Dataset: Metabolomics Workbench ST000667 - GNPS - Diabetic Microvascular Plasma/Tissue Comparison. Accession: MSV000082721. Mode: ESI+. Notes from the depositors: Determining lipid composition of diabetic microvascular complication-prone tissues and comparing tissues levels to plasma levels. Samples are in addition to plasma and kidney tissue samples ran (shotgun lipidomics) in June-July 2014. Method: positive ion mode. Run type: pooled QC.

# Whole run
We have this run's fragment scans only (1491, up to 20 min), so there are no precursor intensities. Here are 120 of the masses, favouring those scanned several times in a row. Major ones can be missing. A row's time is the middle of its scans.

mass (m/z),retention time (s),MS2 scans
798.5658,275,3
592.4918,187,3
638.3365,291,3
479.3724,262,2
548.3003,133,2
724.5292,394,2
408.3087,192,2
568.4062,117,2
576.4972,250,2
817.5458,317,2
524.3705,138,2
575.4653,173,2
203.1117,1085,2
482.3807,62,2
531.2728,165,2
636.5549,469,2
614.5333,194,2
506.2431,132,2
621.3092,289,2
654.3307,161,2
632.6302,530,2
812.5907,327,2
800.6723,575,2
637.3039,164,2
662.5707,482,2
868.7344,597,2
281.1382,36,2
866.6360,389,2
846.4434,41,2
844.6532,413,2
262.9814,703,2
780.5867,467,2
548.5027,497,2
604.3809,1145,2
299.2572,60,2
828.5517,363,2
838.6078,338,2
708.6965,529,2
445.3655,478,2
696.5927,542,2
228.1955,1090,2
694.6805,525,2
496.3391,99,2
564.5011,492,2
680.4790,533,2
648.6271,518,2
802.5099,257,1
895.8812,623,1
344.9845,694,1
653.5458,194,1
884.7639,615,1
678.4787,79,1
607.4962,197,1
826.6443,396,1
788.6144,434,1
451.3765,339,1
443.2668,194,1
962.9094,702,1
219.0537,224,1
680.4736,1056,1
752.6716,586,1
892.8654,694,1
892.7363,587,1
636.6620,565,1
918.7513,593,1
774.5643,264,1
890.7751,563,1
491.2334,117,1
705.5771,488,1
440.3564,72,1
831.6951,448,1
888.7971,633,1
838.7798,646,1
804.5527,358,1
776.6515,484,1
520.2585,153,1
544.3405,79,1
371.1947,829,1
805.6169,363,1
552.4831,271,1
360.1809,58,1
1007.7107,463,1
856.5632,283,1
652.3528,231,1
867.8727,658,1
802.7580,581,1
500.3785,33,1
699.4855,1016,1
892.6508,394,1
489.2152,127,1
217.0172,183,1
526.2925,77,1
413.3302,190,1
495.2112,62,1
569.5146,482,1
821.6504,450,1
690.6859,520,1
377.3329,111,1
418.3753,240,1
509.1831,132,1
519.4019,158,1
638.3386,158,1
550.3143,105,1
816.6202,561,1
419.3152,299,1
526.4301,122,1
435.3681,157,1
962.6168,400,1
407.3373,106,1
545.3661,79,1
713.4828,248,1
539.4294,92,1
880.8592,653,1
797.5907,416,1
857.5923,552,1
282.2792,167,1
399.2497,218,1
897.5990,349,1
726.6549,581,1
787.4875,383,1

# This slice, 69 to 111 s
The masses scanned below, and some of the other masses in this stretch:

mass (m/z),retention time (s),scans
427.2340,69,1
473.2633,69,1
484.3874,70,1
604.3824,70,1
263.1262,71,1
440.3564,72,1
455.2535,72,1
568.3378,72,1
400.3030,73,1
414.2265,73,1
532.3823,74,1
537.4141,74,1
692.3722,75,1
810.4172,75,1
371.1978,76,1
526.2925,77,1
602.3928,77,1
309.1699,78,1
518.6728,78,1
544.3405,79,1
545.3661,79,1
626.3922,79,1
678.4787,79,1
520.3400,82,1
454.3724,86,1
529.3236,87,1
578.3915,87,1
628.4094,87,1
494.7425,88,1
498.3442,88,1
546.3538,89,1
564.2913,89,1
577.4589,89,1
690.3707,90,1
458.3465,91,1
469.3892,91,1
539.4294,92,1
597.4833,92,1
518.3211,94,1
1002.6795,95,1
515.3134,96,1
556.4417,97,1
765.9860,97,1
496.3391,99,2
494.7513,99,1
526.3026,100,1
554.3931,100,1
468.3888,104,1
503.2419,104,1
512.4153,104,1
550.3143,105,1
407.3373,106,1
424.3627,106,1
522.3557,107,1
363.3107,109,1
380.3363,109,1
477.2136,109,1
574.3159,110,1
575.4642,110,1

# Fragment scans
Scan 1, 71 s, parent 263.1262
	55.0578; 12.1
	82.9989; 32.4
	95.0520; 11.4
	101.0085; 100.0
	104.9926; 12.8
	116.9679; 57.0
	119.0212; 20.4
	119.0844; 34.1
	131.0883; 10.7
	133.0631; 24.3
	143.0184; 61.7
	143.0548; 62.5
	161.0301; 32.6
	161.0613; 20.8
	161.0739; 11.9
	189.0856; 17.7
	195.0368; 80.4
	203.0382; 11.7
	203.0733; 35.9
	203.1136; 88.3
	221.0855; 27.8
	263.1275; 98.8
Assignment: Ion formula probably C15H19O4+. A better scan would help confirm this. Much of the strong signal is not assigned to this ion.

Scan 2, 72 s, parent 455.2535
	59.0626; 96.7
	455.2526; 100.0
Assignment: The ion is C26H35N2O5+. This ion alone may not settle the call.

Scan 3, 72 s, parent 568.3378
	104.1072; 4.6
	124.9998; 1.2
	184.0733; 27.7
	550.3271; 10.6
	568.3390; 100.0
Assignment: lysophosphatidylcholine; LPC 22:6; C30H50NO7P; [M+H]+.
Assigned peaks:
  568.3390 = C30H51NO7P+ (precursor)
  550.3271 = C30H49NO6P+ loss of H2O
  184.0733 = C5H15NO4P+
  124.9998 = C2H6O4P+
  104.1072 = C5H14NO+

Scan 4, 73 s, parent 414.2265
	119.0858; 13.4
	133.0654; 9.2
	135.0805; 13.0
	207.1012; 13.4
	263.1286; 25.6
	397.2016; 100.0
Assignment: Likely formula C24H28O5 ([M+NH4]+, ion C24H32NO5+). Estimated probability 0.86.
Assigned peaks:
  397.2016 = C24H29O5+ loss of NH3
  263.1286 = C15H19O4+
  207.1012 = C12H15O3+
  135.0805 = C9H11O+
  133.0654 = C9H9O+
  119.0858 = C9H11+

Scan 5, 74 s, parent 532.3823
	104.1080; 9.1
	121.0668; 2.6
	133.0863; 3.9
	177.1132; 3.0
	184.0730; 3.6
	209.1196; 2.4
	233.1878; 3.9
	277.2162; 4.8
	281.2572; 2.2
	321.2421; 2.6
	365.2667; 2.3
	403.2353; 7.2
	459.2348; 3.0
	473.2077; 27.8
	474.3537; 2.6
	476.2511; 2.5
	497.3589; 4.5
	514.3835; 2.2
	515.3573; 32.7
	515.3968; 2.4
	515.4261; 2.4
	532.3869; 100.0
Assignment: The ion is C28H54NO8+. Estimated probability 1.00. Class: Benzene and substituted derivatives.
Assigned peaks:
  532.3869 = C28H54NO8+ (precursor)
  515.3573 = C28H51O8+ loss of NH3
  403.2353 = C20H35O8+
  277.2162 = C18H29O2+

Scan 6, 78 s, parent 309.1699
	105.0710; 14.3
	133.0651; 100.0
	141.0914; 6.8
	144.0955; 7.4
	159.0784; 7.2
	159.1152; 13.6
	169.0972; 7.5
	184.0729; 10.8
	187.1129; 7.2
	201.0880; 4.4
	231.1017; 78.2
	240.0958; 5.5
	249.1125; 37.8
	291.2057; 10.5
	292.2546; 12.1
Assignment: Likely formula C17H24O5 ([M+H]+, ion C17H25O5+). Estimated probability 0.84.
Assigned peaks:
  249.1125 = C14H17O4+ loss of C3H8O
  231.1017 = C14H15O3+
  187.1129 = C13H15O+
  141.0914 = C8H13O2+
  133.0651 = C9H9O+
  105.0710 = C8H9+

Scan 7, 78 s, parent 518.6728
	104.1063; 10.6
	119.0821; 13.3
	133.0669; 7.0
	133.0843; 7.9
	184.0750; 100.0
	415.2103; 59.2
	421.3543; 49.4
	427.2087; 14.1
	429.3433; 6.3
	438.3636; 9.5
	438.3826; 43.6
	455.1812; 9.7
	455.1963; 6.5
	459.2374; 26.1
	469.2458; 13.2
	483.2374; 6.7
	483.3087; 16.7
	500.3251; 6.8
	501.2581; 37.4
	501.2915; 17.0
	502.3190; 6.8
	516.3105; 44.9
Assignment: By mass alone: 104.1063 C5H14NO+.

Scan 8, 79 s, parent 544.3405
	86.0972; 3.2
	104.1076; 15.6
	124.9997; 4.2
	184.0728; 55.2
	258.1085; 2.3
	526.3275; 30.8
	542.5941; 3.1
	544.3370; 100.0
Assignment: Lipid: LPC 20:4 (C28H50NO7P, [M+H]+).
Assigned peaks:
  544.3370 = C28H51NO7P+ (precursor)
  526.3275 = C28H49NO6P+ loss of H2O
  184.0728 = C5H15NO4P+
  124.9997 = C2H6O4P+
  104.1076 = C5H14NO+
  86.0972 = C5H12N+

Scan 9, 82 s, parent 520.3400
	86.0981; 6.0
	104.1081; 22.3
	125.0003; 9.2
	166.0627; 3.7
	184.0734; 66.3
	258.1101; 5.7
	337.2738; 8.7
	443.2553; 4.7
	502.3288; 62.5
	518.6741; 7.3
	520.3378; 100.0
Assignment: Lipid: LPC 18:2 (C26H50NO7P, [M+H]+).
Assigned peaks:
  520.3378 = C26H51NO7P+ (precursor)
  502.3288 = C26H49NO6P+ loss of H2O
  443.2553 = C23H40O6P+
  337.2738 = C21H37O3+
  258.1101 = C8H21NO6P+
  184.0734 = C5H15NO4P+
  166.0627 = C5H13NO3P+
  125.0003 = C2H6O4P+
  104.1081 = C5H14NO+

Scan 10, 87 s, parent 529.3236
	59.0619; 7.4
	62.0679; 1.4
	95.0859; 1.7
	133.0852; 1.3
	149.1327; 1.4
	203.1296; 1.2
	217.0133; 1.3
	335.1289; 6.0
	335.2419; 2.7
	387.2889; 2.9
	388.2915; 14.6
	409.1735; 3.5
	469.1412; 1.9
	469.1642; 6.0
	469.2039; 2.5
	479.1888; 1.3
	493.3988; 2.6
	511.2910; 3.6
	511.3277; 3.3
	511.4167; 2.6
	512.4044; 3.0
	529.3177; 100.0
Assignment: By mass alone: 149.1327 C11H17+, 95.0859 C7H11+.

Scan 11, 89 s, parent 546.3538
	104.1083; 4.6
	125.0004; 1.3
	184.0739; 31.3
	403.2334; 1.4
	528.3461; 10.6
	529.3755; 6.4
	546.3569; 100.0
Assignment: [M+H]+ of LPC 20:3, C28H52NO7P (rule-based lipid annotation).
Assigned peaks:
  546.3569 = C28H53NO7P+ (precursor)
  528.3461 = C28H51NO6P+ loss of H2O
  184.0739 = C5H15NO4P+
  125.0004 = C2H6O4P+
  104.1083 = C5H14NO+

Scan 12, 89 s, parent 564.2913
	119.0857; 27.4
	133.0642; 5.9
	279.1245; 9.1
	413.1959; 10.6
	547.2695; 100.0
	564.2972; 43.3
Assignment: Ion formula probably C33H42NO7+. Estimated probability 0.57.
Assigned peaks:
  564.2972 = C33H42NO7+ (precursor)
  547.2695 = C33H39O7+ loss of NH3
  413.1959 = C24H29O6+
  279.1245 = C15H19O5+
  133.0642 = C9H9O+
  119.0857 = C9H11+

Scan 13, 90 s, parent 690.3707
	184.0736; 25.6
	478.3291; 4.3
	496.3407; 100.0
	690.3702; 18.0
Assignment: Tentative formulas, best first: C30H62NO12P2+, score 0.21.

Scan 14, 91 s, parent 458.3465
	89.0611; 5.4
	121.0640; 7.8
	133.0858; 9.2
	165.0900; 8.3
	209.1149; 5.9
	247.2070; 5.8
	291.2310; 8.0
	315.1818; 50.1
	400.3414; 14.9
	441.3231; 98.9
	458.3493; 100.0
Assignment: Likely formula C25H44O6 ([M+NH4]+, ion C25H48NO6+). Estimated probability 0.98. Class: Benzene and substituted derivatives.
Assigned peaks:
  458.3493 = C25H48NO6+ (precursor)
  441.3231 = C25H45O6+ loss of NH3
  400.3414 = C23H46NO4+ loss of C2H2O2
  315.1818 = C16H27O6+
  247.2070 = C17H27O+
  121.0640 = C8H9O+
Chance of each structure for C25H44O6 [M+NH4]+:
  CCCCCCC(C)(C)c1ccc(OCCOCCOCCOCCOCCO)cc1: 0.50
  CCCCCCCCCc1ccc(OCCOCCOCCOCCOCCO)cc1: 0.06
  CCC(C)CCC(CC)c1ccc(OCCOCCOCCOCCOCCO)cc1: 0.04
  CCCCCC(C)(CC)c1ccc(OCCOCCOCCOCCOCCO)cc1: 0.04
  other: 0.36

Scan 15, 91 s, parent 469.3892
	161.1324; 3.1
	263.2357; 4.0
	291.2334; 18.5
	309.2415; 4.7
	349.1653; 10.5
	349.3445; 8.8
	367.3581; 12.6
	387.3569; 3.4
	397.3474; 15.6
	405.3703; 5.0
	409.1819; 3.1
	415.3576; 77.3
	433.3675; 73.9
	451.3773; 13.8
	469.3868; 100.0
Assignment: Likely formula C28H52O5 ([M+H]+, ion C28H53O5+). Estimated probability 0.87.
Assigned peaks:
  469.3868 = C28H53O5+ (precursor)
  451.3773 = C28H51O4+ loss of H2O
  433.3675 = C28H49O3+ loss of 2 H2O
  415.3576 = C28H47O2+ loss of 3 H2O
  397.3474 = C28H45O+
  367.3581 = C24H47O2+
  309.2415 = C19H33O3+
  263.2357 = C18H31O+
  161.1324 = C12H17+

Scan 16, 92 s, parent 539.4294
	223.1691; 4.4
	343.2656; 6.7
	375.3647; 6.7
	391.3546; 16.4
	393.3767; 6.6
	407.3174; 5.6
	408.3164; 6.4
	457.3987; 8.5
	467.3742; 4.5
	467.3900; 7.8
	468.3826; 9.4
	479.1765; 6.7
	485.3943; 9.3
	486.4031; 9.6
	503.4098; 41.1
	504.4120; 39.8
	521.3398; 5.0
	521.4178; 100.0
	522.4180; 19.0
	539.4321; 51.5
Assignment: Ion formula probably C32H59O6+. A better scan would help confirm this. Estimated probability 0.74.
Assigned peaks:
  539.4321 = C32H59O6+ (precursor)
  521.4178 = C32H57O5+ loss of H2O
  503.4098 = C32H55O4+ loss of 2 H2O
  467.3900 = C32H51O2+
  467.3742 = C28H51O5+ loss of C4H8O
  407.3174 = C25H43O4+
  393.3767 = C26H49O2+
  375.3647 = C26H47O+
  223.1691 = C14H23O2+
Chance of each structure for C32H58O6 [M+H]+:
  13,20-dioxodotriacontanedioic acid, O=C(O)CCCCCCCCCCCC(=O)CCCCCCC(=O)CCCCCCCCCCCC(=O)O: 0.10
  other: 0.90

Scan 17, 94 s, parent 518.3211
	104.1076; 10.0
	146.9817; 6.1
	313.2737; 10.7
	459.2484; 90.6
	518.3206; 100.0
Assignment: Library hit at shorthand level: LPC 16:0 | C24H50NO7P | [M+Na]+. Belongs to lysophosphatidylcholine.
Assigned peaks:
  518.3206 = C24H50NNaO7P+ (precursor)
  459.2484 = C21H41NaO7P+ loss of C3H9N
  313.2737 = C19H37O3+
  146.9817 = C2H5NaO4P+
  104.1076 = C5H14NO+

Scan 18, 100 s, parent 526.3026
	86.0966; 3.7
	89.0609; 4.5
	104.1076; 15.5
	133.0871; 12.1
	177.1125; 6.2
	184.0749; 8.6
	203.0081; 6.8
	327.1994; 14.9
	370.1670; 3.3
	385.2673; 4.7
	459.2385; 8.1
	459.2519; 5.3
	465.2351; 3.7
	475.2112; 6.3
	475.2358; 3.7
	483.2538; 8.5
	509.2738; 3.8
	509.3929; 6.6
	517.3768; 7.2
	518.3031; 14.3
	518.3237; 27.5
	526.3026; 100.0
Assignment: By mass alone: 133.0871 C6H13O3+, 104.1076 C5H14NO+, 89.0609 C4H9O2+, 86.0966 C5H12N+. Commonly read as 133.0871 (polyethylene glycol unit), 104.1076 (choline), 89.0609 (polyethylene glycol unit), though other structures fit.

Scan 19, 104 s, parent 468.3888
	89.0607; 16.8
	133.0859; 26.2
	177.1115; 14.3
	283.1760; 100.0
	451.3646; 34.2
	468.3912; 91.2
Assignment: Likely formula C24H50O7 ([M+NH4]+, ion C24H54NO7+). Estimated probability 0.98. Class: Organooxygen compounds.
Assigned peaks:
  468.3912 = C24H54NO7+ (precursor)
  451.3646 = C24H51O7+ loss of NH3
  283.1760 = C12H27O7+
Chance of each structure for C24H50O7 [M+NH4]+:
  Hexaethylene glycol monododecyl ether, CCCCCCCCCCCCOCCOCCOCCOCCOCCOCCO: 0.45
  CCCCCCCCCCC(C)OCCOCCOCCOCCOCCOCCO (in silico): 0.04
  CCCCCCCC(CCCC)OCCOCCOCCOCCOCCOCCO: 0.03
  other: 0.48

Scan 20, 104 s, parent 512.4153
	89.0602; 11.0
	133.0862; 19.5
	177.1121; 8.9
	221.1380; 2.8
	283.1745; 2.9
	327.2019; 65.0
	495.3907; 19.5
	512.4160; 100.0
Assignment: Likely formula C26H54O8 ([M+NH4]+, ion C26H58NO8+). Estimated probability 0.97. Class: Organooxygen compounds.
Assigned peaks:
  512.4160 = C26H58NO8+ (precursor)
  495.3907 = C26H55O8+ loss of NH3
  327.2019 = C14H31O8+
  283.1745 = C12H27O7+
  221.1380 = C10H21O5+
  177.1121 = C8H17O4+
  133.0862 = C6H13O3+
  89.0602 = C4H9O2+
Chance of each structure for C26H54O8 [M+NH4]+:
  Dodecylheptaglycol, CCCCCCCCCCCCOCCOCCOCCOCCOCCOCCOCCO: 0.18
  CCCCCCCCCCC(C)OCCOCCOCCOCCOCCOCCOCCO (in silico): 0.07
  CCCCCCCC(CCCC)OCCOCCOCCOCCOCCOCCOCCO: 0.06
  other: 0.69

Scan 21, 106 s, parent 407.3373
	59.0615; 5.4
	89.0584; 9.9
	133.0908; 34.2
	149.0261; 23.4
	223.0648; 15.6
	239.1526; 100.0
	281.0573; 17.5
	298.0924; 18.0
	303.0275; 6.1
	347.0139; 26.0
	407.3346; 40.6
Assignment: Ion formula probably C22H47O6+. Much of the strong signal is not assigned to this ion.

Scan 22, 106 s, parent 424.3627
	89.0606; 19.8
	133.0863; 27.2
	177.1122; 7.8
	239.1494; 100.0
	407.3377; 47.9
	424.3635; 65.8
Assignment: [M+NH4]+ of C22H46O6: Laureth-5, CCCCCCCCCCCCOCCOCCOCCOCCOCCO, or an isomer much like it. Estimated probability 0.95. Class: Organooxygen compounds.
Assigned peaks:
  424.3635 = C22H50NO6+ (precursor)
  407.3377 = C22H47O6+ loss of NH3
  239.1494 = C10H23O6+
Chance of each structure for C22H46O6 [M+NH4]+:
  Laureth-5, CCCCCCCCCCCCOCCOCCOCCOCCOCCO: 0.48
  CCCCCCCCCCC(C)OCCOCCOCCOCCOCCO: 0.04
  other: 0.48

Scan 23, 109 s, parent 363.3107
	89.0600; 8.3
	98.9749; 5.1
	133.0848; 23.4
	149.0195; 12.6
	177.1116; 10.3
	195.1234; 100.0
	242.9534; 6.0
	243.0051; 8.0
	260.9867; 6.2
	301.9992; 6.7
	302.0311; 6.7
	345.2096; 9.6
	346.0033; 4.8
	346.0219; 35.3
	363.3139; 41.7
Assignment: Likely formula C20H42O5 ([M+H]+, ion C20H43O5+). Estimated probability 0.99. Class: Organooxygen compounds.
Assigned peaks:
  363.3139 = C20H43O5+ (precursor)
  195.1234 = C8H19O5+
Chance of each structure for C20H42O5 [M+H]+:
  3,6,9,12-Tetraoxatetracosan-1-ol, CCCCCCCCCCCCOCCOCCOCCOCCO: 0.32
  other: 0.68

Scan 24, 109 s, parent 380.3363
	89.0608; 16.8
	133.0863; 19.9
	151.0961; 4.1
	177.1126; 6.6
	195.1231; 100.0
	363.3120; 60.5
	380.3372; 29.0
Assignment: Comes out with scan 23, and together they fit one molecule, C20H42O5, as [M+H]+ there and [M+NH4]+ here. Likely 3,6,9,12-Tetraoxatetracosan-1-ol, CCCCCCCCCCCCOCCOCCOCCOCCO or a close isomer (C20H42O5, [M+NH4]+). Estimated probability 0.79. Class: Organooxygen compounds.
Assigned peaks:
  380.3372 = C20H46NO5+ (precursor)
  363.3120 = C20H43O5+ loss of NH3
  195.1231 = C8H19O5+
  151.0961 = C6H15O4+

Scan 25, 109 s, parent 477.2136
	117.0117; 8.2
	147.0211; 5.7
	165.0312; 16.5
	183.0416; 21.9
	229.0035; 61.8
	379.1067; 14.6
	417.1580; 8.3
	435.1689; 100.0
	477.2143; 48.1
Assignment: Ion formula probably C22H39O7P2+. Estimated probability 0.74. Class: Benzene and substituted derivatives.
Assigned peaks:
  477.2143 = C22H39O7P2+ (precursor)
  435.1689 = C19H33O7P2+ loss of C3H6
  417.1580 = C19H31O6P2+ loss of C3H8O
  379.1067 = C15H25O7P2+ loss of C7H14
  229.0035 = C5H11O6P2+
  165.0312 = C5H10O4P+
  147.0211 = C5H8O3P+

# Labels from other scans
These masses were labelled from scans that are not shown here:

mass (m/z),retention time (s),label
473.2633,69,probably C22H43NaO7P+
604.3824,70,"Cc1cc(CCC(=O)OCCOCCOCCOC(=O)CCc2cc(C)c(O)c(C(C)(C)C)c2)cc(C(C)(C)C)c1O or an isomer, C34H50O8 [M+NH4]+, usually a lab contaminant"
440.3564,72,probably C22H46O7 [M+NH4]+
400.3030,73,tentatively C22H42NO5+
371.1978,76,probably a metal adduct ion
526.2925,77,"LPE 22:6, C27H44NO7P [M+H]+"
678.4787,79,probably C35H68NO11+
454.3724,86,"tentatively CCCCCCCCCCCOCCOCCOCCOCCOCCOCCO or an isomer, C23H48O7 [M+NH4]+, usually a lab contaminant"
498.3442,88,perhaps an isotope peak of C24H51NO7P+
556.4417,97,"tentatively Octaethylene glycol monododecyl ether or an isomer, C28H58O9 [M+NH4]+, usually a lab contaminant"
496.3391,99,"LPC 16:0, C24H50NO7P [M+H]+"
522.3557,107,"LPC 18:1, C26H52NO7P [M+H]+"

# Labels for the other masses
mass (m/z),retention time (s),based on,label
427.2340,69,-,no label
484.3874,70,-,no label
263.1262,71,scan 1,tentatively C15H19O4+ (the spectrum may be mixed)
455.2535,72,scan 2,probably C26H35N2O5+
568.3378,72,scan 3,"LPC 22:6, C30H50NO7P [M+H]+"
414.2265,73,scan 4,probably C24H28O5 [M+NH4]+
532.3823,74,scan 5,C28H54NO8+
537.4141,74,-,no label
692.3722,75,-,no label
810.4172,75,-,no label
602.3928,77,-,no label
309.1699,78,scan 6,probably C17H24O5 [M+H]+
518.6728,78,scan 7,no label
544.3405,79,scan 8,"LPC 20:4, C28H50NO7P [M+H]+"
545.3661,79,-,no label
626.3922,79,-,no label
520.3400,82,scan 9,"LPC 18:2, C26H50NO7P [M+H]+"
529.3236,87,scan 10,no label
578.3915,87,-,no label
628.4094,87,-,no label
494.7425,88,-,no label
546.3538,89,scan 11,"LPC 20:3, C28H52NO7P [M+H]+"
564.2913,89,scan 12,tentatively C33H42NO7+
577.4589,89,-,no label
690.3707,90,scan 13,no label
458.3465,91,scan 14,probably C25H44O6 [M+NH4]+
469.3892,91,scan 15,probably C28H52O5 [M+H]+
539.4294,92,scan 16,tentatively C32H59O6+
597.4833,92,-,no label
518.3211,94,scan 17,"putatively LPC 16:0, C24H50NO7P [M+Na]+"
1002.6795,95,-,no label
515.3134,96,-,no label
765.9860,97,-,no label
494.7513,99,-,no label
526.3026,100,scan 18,no label
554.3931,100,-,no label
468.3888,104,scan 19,"probably C24H50O7 [M+NH4]+, in a PEG-type series, so probably a contaminant"
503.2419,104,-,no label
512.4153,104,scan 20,"probably C26H54O8 [M+NH4]+, in a PEG-type series, so probably a contaminant"
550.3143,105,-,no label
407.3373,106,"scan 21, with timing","probably [M+H]+ of the molecule that gives 424.3627 (Laureth-5 or an isomer), usually a lab contaminant"
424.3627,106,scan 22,"Laureth-5 or an isomer, C22H46O6 [M+NH4]+, usually a lab contaminant"
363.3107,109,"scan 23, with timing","probably [M+H]+ of the molecule that gives 380.3363 (likely 3,6,9,12-Tetraoxatetracosan-1-ol or an isomer), usually a lab contaminant"
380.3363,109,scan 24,"likely 3,6,9,12-Tetraoxatetracosan-1-ol or an isomer, C20H42O5 [M+NH4]+, usually a lab contaminant"
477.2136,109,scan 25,tentatively C22H39O7P2+
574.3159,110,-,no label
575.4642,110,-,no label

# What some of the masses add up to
- At 106 s, 2 masses probably come from one molecule, Laureth-5 or an isomer (C22H46O6), usually a lab contaminant: 424.3627 [M+NH4]+ and 407.3373 [M+H]+.
- At 109 s, 2 masses probably come from one molecule, likely 3,6,9,12-Tetraoxatetracosan-1-ol or an isomer (C20H42O5), usually a lab contaminant: 380.3363 [M+NH4]+ and 363.3107 [M+H]+.